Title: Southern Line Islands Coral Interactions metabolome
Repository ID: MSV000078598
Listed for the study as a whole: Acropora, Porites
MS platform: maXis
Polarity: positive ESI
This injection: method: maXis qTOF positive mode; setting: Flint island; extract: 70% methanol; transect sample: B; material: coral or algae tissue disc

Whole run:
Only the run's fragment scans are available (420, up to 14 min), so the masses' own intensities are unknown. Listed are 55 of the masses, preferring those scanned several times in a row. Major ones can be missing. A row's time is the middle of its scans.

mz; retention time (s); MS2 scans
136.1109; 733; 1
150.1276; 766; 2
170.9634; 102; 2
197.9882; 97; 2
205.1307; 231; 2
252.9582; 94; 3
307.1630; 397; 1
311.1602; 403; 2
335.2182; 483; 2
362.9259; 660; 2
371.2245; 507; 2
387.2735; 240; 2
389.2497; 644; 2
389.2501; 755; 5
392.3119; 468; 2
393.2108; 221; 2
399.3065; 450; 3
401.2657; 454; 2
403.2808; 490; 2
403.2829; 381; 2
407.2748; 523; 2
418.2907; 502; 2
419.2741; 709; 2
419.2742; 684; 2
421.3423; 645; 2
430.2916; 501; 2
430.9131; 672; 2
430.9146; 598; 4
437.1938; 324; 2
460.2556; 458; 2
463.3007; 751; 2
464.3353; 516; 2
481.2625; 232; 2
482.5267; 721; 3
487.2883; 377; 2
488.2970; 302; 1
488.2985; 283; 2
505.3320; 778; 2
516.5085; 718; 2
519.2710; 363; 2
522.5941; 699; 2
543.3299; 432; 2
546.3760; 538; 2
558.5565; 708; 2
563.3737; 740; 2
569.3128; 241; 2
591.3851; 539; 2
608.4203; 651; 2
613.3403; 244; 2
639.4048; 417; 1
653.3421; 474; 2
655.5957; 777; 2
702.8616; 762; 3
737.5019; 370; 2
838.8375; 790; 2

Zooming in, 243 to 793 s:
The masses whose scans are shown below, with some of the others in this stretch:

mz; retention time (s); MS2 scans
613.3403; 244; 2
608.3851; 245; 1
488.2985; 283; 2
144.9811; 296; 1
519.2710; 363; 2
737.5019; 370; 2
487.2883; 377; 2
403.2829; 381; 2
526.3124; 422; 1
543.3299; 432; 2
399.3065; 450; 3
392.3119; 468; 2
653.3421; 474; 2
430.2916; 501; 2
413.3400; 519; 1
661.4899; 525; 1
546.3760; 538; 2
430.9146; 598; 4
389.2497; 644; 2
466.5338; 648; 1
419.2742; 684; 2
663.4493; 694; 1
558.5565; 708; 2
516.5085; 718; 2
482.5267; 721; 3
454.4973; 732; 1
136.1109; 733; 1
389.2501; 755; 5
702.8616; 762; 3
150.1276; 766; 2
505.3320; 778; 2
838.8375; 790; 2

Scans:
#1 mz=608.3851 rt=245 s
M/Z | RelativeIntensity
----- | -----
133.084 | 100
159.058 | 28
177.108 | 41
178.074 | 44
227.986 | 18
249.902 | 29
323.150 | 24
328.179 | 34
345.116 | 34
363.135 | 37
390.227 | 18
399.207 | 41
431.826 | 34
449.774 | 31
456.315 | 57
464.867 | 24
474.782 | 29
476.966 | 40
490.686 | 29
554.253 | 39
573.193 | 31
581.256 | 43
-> Best ion formula, uncertain: C26H58NO14+. Some main peaks are unassigned, so the spectrum may be mixed.

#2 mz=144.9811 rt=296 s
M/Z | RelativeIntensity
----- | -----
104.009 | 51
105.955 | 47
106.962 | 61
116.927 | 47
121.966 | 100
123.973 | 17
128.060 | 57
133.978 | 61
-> Best ion formula, uncertain: C2H7ClO3P+. Some main peaks are unassigned, so the spectrum may be mixed.

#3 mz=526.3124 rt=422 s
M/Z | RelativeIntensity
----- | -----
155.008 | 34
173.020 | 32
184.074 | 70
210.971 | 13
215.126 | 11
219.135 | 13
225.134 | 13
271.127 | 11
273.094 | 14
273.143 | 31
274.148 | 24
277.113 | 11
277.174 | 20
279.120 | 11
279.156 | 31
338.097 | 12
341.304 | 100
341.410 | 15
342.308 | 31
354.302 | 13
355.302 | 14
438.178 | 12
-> Tentatively the lipid LPS 18:0 (C24H48NO9P, [M+H]+).
Peaks:
  173.020 = C3H10O6P+
  215.126 = C11H19O4+
  219.135 = C14H19O2+
  225.134 = C9H21O6+
  341.304 = C21H41O3+ (C3H8NO6P lost)
  354.302 = C21H40NO3+ (C3H9O6P lost)

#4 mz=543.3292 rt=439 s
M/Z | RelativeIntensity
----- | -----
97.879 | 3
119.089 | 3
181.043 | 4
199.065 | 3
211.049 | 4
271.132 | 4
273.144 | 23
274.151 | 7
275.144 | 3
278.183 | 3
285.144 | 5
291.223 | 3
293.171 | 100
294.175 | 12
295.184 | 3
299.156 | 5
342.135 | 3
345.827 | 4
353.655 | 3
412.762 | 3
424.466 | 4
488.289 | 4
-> Best ion formula, uncertain: C30H48NaO7+.
Peaks:
  273.144 = C15H22NaO3+
  285.144 = C16H22NaO3+

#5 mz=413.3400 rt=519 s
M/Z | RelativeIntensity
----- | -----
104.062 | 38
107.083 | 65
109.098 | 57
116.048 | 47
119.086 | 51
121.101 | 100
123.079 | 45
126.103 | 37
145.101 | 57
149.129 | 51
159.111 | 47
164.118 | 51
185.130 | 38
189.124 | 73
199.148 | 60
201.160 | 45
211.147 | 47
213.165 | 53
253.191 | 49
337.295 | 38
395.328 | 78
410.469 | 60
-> Best ion formula, uncertain: C28H45O2+. Some main peaks are unassigned, so the spectrum may be mixed.

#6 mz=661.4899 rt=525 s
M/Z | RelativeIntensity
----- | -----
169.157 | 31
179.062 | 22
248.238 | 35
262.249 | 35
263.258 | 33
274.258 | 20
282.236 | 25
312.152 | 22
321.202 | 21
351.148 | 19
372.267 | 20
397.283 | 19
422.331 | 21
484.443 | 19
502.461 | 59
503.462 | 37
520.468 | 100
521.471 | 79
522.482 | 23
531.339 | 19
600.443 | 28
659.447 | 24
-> Tentatively the lipid PE-Cer 33:2;O3 (C35H69N2O7P, [M+H]+).
Peaks:
  248.238 = C17H30N+
  372.267 = C20H39NO3P+
  502.461 = C33H60NO2+
  531.339 = C28H52O7P+ (C7H18N2 lost)
  600.443 = C33H63NO6P+ (C2H7NO lost)

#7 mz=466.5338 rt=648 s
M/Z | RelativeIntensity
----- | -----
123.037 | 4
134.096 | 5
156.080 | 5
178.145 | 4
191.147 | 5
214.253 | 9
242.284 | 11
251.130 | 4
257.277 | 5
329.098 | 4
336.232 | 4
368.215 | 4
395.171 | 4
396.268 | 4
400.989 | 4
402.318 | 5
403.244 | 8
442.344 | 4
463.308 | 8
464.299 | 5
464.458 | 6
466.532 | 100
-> Best ion formula, uncertain: C32H68N+.

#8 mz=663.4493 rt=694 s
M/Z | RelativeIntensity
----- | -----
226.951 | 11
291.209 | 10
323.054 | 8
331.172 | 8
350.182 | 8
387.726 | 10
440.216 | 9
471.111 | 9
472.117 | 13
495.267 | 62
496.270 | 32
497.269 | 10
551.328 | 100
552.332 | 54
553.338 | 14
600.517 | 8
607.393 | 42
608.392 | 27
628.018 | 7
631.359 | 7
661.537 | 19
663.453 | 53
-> C42H64O4P+; most likely C42H63O4P as [M+H]+. No structure assigned.
Peaks:
  495.267 = C30H40O4P+ (C12H24 lost)
  551.328 = C34H48O4P+ (C8H16 lost)
  607.393 = C38H56O4P+ (C4H8 lost)
  663.453 = precursor
Candidates for C42H63O4P [M+H]+, with the chance of each:
  Tris(2,4-di-tert-butylphenyl)phosphate, CC(C)(C)c1ccc(OP(=O)(Oc2ccc(C(C)(C)C)cc2C(C)(C)C)Oc2ccc(C(C)(C)C)cc2C(C)(C)C)c(C(C)(C)C)c1, p=41%
  tris(2,6-ditert-butylphenyl) phosphate, CC(C)(C)c1cccc(C(C)(C)C)c1OP(=O)(Oc1c(C(C)(C)C)cccc1C(C)(C)C)Oc1c(C(C)(C)C)cccc1C(C)(C)C, p=8%
  not listed, p=51%

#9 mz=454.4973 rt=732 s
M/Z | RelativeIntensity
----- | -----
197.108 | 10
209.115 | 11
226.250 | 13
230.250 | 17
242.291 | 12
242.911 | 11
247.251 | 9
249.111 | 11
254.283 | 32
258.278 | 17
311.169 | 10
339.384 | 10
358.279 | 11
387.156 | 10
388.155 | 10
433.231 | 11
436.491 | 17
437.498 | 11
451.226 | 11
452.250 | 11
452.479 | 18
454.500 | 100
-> Best ion formula, uncertain: C30H64NO+.

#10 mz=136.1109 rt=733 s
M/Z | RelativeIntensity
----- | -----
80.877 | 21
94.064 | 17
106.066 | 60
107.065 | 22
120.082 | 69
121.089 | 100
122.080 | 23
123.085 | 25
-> The ion is C9H14N+.
Peaks:
  94.064 = C6H8N+ (C3H6 lost)
  106.066 = C7H8N+ (C2H6 lost)
  120.082 = C8H10N+ (CH4 lost)

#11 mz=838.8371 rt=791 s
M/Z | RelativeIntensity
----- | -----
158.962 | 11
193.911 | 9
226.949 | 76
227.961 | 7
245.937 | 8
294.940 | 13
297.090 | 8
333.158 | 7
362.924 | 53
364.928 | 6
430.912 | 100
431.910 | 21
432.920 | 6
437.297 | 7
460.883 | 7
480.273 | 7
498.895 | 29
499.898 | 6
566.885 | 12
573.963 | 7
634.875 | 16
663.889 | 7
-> Reads as salt cluster ion. This scan alone may not settle the call.

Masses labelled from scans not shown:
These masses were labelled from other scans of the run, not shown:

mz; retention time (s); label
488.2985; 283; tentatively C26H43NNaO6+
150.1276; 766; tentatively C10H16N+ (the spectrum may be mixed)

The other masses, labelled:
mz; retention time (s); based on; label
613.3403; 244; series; likely a PEG-type polymer or detergent, in a series with steps of C2H4O
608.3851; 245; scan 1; tentatively C26H58NO14+ (the spectrum may be mixed)
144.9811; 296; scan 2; tentatively C2H7ClO3P+ (the spectrum may be mixed)
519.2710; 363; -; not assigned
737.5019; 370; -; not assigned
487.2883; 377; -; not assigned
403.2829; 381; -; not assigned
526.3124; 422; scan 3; tentatively LPS 18:0, C24H48NO9P [M+H]+
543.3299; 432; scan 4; tentatively C30H48NaO7+
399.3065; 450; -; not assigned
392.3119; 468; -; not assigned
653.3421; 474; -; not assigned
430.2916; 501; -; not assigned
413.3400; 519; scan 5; tentatively C28H45O2+ (the spectrum may be mixed)
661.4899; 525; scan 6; tentatively PE-Cer 33:2;O3, C35H69N2O7P [M+H]+
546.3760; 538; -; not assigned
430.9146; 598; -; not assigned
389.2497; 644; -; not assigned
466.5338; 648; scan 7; tentatively C32H68N+
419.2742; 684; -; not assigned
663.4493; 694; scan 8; probably C42H63O4P [M+H]+
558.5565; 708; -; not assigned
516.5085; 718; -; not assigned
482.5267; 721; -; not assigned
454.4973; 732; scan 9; tentatively C30H64NO+
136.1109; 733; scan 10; C9H14N+
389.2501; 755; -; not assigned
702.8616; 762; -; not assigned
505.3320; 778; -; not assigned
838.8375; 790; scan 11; probably a salt cluster ion